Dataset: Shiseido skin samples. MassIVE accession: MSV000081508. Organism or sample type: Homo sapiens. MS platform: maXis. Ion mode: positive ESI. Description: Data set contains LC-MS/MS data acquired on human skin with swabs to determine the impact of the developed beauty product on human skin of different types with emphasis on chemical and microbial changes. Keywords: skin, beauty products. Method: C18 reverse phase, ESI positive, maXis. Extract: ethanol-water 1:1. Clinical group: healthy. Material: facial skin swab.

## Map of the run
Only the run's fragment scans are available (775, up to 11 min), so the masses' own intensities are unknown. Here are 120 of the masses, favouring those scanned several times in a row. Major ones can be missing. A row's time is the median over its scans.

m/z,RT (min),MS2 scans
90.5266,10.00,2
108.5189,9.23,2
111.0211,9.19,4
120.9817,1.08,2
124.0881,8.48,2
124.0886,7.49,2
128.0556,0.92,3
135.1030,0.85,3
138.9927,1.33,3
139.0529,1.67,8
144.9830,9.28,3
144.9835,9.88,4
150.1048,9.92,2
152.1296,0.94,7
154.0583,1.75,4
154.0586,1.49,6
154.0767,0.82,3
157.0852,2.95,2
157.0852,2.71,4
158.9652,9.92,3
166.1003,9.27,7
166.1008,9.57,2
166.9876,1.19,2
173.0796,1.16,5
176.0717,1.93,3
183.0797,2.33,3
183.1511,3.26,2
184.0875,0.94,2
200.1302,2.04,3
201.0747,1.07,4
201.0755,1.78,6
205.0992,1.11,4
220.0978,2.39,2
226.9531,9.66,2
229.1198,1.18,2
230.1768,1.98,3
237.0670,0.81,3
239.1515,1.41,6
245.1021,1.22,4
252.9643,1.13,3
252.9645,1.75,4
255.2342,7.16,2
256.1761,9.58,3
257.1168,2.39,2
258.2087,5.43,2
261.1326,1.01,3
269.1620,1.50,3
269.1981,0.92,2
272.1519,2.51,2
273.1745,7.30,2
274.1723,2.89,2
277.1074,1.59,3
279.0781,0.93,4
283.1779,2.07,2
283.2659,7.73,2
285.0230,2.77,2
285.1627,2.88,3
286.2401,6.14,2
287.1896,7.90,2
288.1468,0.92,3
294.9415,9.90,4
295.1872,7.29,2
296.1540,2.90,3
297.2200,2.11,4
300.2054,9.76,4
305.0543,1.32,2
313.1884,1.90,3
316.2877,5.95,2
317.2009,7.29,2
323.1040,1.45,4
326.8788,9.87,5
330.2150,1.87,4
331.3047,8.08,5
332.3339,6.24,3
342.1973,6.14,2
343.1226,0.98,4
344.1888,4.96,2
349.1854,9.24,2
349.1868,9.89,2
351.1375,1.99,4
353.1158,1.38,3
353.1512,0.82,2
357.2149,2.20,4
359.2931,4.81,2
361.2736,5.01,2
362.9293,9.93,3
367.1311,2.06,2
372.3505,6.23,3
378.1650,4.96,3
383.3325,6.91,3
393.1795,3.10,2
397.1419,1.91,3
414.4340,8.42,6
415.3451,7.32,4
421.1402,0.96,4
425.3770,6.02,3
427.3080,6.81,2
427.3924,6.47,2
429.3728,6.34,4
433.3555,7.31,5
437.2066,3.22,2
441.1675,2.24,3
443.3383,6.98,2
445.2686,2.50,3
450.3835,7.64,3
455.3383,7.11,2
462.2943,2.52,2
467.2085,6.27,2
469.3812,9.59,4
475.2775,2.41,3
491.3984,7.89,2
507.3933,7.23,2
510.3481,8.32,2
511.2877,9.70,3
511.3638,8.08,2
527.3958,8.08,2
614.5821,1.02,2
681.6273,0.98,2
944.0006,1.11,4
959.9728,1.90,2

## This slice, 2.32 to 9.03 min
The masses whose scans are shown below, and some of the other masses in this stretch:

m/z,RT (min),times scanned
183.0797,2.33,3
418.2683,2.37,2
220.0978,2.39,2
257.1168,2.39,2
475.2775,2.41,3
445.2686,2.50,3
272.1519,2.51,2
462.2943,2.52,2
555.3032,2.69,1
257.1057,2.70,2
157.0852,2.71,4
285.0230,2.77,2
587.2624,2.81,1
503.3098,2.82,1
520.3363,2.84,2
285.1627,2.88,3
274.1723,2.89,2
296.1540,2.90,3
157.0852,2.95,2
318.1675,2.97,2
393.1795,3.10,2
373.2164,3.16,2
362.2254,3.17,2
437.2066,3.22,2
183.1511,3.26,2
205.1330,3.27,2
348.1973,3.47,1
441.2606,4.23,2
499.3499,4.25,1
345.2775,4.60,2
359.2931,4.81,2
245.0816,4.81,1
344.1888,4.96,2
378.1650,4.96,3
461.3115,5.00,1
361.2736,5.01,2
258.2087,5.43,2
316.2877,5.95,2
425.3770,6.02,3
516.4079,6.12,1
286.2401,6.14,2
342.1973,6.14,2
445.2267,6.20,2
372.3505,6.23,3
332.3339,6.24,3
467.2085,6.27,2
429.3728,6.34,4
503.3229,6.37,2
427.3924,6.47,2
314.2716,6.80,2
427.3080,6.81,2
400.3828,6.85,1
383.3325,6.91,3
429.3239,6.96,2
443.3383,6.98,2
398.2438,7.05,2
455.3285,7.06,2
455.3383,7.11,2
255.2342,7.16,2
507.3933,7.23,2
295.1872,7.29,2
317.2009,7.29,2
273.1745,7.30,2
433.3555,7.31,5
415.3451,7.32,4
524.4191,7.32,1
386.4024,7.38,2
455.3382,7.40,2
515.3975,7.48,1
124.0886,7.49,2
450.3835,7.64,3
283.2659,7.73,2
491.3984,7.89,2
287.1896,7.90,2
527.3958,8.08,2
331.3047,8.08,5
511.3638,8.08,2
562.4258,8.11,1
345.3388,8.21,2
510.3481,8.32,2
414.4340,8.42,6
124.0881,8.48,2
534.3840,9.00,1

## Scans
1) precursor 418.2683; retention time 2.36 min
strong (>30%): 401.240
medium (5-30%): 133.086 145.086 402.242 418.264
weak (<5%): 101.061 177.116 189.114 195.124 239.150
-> Likely formula C17H36O10 ([M+NH4]+, ion C17H40NO10+).
Peak formulas, by exact mass:
101.061 C5H9O2+
133.086 C6H13O3+
145.086 C7H13O3+
195.124 C8H19O5+
401.240 C17H37O10+ (NH3 lost)
418.264 C17H40NO10+ precursor
Ranked candidates for C17H36O10 [M+NH4]+:
OCCOCCOCCOCCOCC(O)COCCOCCOCCO (in silico), p=6%
OCCOCCOCCOCCOCCOCC(O)COCCOCCO (in silico), p=5%
not listed, p=89%

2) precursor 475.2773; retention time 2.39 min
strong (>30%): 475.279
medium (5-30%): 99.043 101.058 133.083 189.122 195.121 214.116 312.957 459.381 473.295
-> No formula scored well. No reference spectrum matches.

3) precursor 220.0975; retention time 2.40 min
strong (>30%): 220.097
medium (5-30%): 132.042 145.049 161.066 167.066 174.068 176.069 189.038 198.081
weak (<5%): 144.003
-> Tentative composition C12H14NO3+. This scan alone may not settle the call.

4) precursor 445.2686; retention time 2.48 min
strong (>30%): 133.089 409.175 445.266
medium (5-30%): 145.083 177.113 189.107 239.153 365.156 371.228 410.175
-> Tentative composition C19H41O11+. This scan alone may not settle the call.

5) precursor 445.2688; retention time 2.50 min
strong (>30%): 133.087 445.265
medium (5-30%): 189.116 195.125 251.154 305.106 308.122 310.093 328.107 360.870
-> Tentative composition C19H41O11+. This scan alone may not settle the call.

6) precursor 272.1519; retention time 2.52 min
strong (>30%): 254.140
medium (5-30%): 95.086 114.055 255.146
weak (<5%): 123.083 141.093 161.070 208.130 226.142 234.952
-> Neutral losses: H2O to 254.140. Ranked ion formulas (unconfirmed): C13H22NO5+, score 0.62. The first would be C13H21NO5 as [M+H]+. Assuming C13H22NO5+: fragment formulas: 254.140 C13H20NO4+, 114.055 C5H8NO2+, 95.086 C7H11+. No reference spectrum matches.

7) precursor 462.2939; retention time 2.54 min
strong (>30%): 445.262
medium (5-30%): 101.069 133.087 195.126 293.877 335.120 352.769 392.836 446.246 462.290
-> Likely formula C19H40O11 ([M+NH4]+, ion C19H44NO11+). This scan alone may not settle the call.
Peak formulas, by exact mass:
133.087 C6H13O3+
445.262 C19H41O11+ (NH3 lost)
462.290 C19H44NO11+ precursor
Ranked candidates for C19H40O11 [M+NH4]+:
OCCOCCOCCOCCOCCOCC(O)COCCOCCOCCO (in silico), p=7%
OCCOCCOCCOCCOCC(O)COCCOCCOCCOCCO (in silico), p=5%
not listed, p=88%

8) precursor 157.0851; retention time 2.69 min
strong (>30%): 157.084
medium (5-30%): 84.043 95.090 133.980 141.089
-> Tentative composition C6H14NaO3+. This scan alone may not settle the call.

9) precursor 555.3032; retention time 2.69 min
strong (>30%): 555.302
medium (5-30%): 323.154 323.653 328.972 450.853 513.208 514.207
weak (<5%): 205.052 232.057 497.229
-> Tentative composition C23H48NaO13+. Another ion of the same compound would help confirm this.

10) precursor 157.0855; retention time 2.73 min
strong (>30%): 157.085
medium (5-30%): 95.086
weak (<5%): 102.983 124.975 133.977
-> Tentative composition C8H13O3+. This scan alone may not settle the call.
Peak formulas, by exact mass:
95.086 C7H11+ (CH2O3 lost)
157.085 C8H13O3+ precursor
Ranked candidates for C8H12O3 [M+H]+:
6,7-dimethyl-2,4-dioxabicyclo[3.2.1]octan-3-one, CC1C2CC(OC(=O)O2)C1C, p=8%
4,5,6,7,8,8a-hexahydro-3aH-cyclohepta[d][1,3]dioxol-2-one, O=C1OC2CCCCCC2O1, p=3%
5-methyl-3a,4,5,6,7,7a-hexahydro-1,3-benzodioxol-2-one, CC1CCC2OC(=O)OC2C1, p=3%
not listed, p=86%

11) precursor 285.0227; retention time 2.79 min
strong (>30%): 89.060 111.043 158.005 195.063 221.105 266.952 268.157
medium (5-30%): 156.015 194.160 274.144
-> Tentative composition C10H10ClN4O2S+. This scan alone may not settle the call.

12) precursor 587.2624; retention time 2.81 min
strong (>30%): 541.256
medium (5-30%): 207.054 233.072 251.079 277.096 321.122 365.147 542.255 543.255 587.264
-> Neutral losses: CH2O2 to 541.256. Ranked ion formulas (unconfirmed): C30H39N2O10+, score 0.24. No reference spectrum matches.

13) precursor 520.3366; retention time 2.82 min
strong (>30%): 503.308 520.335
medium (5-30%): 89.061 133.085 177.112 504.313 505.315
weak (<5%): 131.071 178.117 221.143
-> [M+NH4]+ of C22H46O12, probably undecaethylene glycol, OCCOCCOCCOCCOCCOCCOCCOCCOCCOCCOCCO.
Peak formulas, by exact mass:
89.061 C4H9O2+ from *CCOCCO
131.071 C6H11O3+
133.085 C6H13O3+ from *CCOCCOCCO
177.112 C8H17O4+ from *CCOCCOCCOCCO
503.308 C22H47O12+ (NH3 lost)
520.335 C22H50NO12+ precursor
Ranked candidates for C22H46O12 [M+NH4]+:
undecaethylene glycol, OCCOCCOCCOCCOCCOCCOCCOCCOCCOCCOCCO, p=84%
not listed, p=16%

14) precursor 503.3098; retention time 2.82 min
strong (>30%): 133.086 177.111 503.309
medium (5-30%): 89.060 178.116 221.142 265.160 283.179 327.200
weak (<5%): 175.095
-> Appears at about the same time as scan 13, and the two masses fit one molecule, C22H46O12, as [M+NH4]+ there and [M+H]+ here. undecaethylene glycol, OCCOCCOCCOCCOCCOCCOCCOCCOCCOCCOCCO; C22H46O12, [M+H]+. No standard was run.
Peak formulas, by exact mass:
89.060 C4H9O2+ from *CCOCCO
133.086 C6H13O3+ from *CCOCCOCCO
175.095 C8H15O4+
177.111 C8H17O4+ from *CCOCCOCCOCCO
265.160 C19H21O+
327.200 C14H31O8+ from *OCCOCCOCCOCCOCCOCCOCCO
503.309 C22H47O12+ precursor
Ranked candidates for C22H46O12 [M+H]+:
undecaethylene glycol, OCCOCCOCCOCCOCCOCCOCCOCCOCCOCCOCCO, p=91%
not listed, p=9%

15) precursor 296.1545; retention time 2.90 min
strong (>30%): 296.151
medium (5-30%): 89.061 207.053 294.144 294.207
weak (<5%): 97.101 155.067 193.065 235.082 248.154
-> Low-mass fragments fit 97.101 C7H13+, 89.061 C4H9O2+. Often a marker: 89.061 (polyethylene glycol unit); isomers are possible. No formula scored well. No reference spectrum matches.

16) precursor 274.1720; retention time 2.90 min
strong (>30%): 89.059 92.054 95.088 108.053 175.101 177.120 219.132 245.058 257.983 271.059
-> Low-mass fragments fit 89.059 C4H9O2+. Often a marker: 89.059 (polyethylene glycol unit); isomers are possible. No formula scored well. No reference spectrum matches.

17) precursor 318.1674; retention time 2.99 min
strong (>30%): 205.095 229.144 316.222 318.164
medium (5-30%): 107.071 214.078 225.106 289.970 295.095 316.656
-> Tentative composition C16H25NNaO4+. Another ion of the same compound would help confirm this. Much of the strong signal is not assigned to this ion.

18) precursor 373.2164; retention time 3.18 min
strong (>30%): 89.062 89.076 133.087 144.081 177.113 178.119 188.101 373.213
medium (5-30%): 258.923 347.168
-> Low-mass fragments fit 89.062 C4H9O2+. Often a marker: 89.062 (polyethylene glycol unit); isomers are possible. No formula scored well. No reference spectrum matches.

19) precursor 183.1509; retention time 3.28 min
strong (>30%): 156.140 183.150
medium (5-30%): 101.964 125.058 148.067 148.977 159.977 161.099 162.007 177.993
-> Ion formula C10H19N2O+; adduct and structure open. This scan alone may not settle the call.

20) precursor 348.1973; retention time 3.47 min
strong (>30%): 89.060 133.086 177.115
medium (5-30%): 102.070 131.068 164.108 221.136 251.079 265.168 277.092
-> Low-mass fragments fit 89.060 C4H9O2+. Often a marker: 89.060 (polyethylene glycol unit); isomers are possible. No formula scored well. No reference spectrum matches.

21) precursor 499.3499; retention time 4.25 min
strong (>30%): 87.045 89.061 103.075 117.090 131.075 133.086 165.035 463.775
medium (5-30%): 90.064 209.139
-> Low-mass fragments fit 89.061 C4H9O2+, 87.045 C4H7O2+. Often a marker: 89.061 (polyethylene glycol unit); isomers are possible. No formula scored well. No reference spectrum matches.

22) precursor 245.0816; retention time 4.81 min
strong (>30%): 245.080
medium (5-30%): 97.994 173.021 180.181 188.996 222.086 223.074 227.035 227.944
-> Tentative composition C12H14NaO4+. Another ion of the same compound would help confirm this.

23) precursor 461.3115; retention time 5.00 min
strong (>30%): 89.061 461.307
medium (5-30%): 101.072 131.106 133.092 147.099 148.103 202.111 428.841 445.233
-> Low-mass fragments fit 101.072 C4H9N2O+, 89.061 C4H9O2+. Often a marker: 89.061 (polyethylene glycol unit); isomers are possible. No formula scored well. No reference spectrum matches.

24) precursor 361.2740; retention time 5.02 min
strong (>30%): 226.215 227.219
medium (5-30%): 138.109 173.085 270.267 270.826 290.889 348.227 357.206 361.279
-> Tentative composition C18H37N2O5+. This scan alone may not settle the call.

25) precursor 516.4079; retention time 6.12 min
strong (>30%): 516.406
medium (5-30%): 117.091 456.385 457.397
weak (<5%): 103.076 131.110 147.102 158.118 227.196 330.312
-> Neutral losses: C2H4O2 to 456.385. No formula scored well. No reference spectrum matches.

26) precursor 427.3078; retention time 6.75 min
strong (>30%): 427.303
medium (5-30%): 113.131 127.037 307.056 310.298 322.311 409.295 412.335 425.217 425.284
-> Neutral losses: H2O to 409.295. Low-mass fragments fit 113.131 C8H17+. No formula scored well. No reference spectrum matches.

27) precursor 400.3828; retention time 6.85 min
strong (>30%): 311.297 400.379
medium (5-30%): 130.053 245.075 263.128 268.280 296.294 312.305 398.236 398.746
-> Ranked ion formulas (unconfirmed): C24H50NO3+, score 0.14. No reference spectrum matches.

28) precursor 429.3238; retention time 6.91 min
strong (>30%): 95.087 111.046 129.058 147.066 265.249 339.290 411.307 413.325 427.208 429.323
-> Tentative composition C24H45O6+. This scan alone may not settle the call.

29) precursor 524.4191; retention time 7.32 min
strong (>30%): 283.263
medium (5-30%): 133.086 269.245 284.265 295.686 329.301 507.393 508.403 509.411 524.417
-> Likely formula C27H54O8 ([M+NH4]+, ion C27H58NO8+). This scan alone may not settle the call.
Peak formulas, by exact mass:
269.245 C17H33O2+
283.263 C18H35O2+
507.393 C27H55O8+ (NH3 lost)
524.417 C27H58NO8+ precursor
Ranked candidates for C27H54O8 [M+NH4]+:
CCCCCCCCCCCCCC(=O)OCCOCCOCCOCCOCCOCCOC (in silico), p=17%
not listed, p=83%

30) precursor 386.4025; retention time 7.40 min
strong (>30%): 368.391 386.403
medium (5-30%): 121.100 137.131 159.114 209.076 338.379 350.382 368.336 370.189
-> Tentative composition C24H52NO2+. This scan alone may not settle the call.
Peak formulas, by exact mass:
121.100 C9H13+
137.131 C10H17+
338.379 C23H48N+ (CH4O2 lost)
350.382 C24H48N+ (2 H2O lost)
368.391 C24H50NO+ (H2O lost)
386.403 C24H52NO2+ precursor

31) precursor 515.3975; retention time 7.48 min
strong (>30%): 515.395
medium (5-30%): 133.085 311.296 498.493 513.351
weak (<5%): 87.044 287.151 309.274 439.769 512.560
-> Low-mass fragments fit 87.044 C4H7O2+. No formula scored well. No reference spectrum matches.

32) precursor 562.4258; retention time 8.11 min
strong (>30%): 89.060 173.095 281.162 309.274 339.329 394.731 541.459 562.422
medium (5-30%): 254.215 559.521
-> Low-mass fragments fit 89.060 C4H9O2+. Often a marker: 89.060 (polyethylene glycol unit); isomers are possible. Ranked ion formulas (unconfirmed): C30H61NO6P+, score 0.14. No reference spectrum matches.

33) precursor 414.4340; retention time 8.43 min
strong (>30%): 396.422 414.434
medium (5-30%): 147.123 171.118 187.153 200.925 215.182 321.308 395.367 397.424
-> Tentative composition C26H56NO2+. This scan alone may not settle the call.

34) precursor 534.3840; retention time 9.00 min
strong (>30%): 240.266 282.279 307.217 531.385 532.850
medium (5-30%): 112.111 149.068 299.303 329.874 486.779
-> Low-mass fragments fit 112.111 C7H14N+. No formula scored well. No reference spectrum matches.

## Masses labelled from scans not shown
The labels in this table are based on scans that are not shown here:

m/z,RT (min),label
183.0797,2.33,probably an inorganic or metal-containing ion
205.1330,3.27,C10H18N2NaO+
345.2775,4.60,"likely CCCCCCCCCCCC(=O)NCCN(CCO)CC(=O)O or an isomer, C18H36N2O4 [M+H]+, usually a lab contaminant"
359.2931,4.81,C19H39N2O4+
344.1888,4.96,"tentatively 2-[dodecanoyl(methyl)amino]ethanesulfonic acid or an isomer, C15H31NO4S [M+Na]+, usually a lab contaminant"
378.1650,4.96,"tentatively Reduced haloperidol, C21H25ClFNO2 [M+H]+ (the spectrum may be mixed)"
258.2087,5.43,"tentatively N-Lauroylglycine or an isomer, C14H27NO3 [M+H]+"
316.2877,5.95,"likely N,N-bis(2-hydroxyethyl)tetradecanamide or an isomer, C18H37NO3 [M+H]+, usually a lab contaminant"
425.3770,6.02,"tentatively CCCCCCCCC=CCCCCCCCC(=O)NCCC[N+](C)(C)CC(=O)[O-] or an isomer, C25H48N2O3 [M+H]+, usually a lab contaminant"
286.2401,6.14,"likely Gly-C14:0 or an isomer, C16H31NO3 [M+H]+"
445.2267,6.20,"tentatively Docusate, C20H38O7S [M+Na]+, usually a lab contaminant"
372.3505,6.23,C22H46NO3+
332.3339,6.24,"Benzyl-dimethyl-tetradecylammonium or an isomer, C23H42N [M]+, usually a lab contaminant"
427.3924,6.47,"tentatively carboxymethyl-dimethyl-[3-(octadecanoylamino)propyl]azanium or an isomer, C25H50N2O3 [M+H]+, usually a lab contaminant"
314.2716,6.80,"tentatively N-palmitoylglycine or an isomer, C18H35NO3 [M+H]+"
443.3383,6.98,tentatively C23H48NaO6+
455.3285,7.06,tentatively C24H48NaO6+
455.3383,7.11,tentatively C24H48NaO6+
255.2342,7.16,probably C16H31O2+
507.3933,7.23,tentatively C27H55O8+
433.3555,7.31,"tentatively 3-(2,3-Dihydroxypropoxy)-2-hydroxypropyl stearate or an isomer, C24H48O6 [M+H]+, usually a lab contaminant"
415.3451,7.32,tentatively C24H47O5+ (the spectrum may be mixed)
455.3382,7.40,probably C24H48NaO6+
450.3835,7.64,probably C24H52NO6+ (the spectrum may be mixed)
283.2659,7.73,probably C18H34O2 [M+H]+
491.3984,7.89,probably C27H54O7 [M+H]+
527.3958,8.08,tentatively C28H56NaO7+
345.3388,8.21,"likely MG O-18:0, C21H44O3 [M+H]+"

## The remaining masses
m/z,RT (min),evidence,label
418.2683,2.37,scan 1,probably C17H36O10 [M+NH4]+
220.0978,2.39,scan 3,"tentatively C12H14NO3+, in a PEG-type series, so probably a contaminant"
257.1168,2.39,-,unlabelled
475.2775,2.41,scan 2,unlabelled
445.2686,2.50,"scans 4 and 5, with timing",probably [M+H]+ of the molecule that gives 462.2943 (C19H40O11)
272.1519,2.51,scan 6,unlabelled
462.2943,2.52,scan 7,probably C19H40O11 [M+NH4]+
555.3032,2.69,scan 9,tentatively C23H48NaO13+
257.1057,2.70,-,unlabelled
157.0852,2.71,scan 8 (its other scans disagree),tentatively C6H14NaO3+
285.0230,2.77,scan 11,tentatively C10H10ClN4O2S+
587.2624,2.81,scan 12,unlabelled
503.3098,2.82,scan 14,"undecaethylene glycol, C22H46O12 [M+H]+, usually a lab contaminant"
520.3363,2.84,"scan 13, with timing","probably [M+NH4]+ of the molecule that gives 503.3098 (undecaethylene glycol), usually a lab contaminant"
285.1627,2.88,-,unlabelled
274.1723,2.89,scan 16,unlabelled
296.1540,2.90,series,"likely a PEG-type polymer or detergent, one of a series with steps of C2H4O"
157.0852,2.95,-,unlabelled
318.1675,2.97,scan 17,"tentatively C16H25NNaO4+ (the spectrum may be mixed), in a PEG-type series, so probably a contaminant"
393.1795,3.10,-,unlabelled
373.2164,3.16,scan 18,unlabelled
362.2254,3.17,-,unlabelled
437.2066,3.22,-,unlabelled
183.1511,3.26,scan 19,probably C10H19N2O+
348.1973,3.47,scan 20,unlabelled
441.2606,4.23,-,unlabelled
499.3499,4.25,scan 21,unlabelled
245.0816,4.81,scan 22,tentatively C12H14NaO4+
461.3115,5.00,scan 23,unlabelled
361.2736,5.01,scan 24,tentatively C18H37N2O5+
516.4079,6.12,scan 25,unlabelled
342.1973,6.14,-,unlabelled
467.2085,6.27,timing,"probably [M+2Na-H]+ of the molecule that gives 445.2267 (tentatively Docusate), usually a lab contaminant"
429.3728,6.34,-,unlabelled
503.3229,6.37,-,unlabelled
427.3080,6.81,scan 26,unlabelled
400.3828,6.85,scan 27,unlabelled
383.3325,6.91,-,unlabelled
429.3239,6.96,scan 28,tentatively C24H45O6+
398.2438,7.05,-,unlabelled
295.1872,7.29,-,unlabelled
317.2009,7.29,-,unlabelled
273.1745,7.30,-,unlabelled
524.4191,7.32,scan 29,probably C27H54O8 [M+NH4]+
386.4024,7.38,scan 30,tentatively C24H52NO2+
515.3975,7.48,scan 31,unlabelled
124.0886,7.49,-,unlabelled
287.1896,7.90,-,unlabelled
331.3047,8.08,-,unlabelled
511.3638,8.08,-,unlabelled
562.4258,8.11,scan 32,unlabelled
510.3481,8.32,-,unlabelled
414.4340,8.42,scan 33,tentatively C26H56NO2+
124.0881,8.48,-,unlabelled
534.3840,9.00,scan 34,unlabelled

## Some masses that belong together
- At 2.52 min, 2 masses probably come from one molecule, C19H40O11: 462.2943 [M+NH4]+ and 445.2686 [M+H]+.
- At 2.82 min, 2 masses probably come from one molecule, undecaethylene glycol (C22H46O12), usually a lab contaminant: 503.3098 [M+H]+ and 520.3363 [M+NH4]+.
- At 6.20 min, 2 masses probably come from one molecule, tentatively Docusate (C20H38O7S), usually a lab contaminant: 445.2267 [M+Na]+ and 467.2085 [M+2Na-H]+.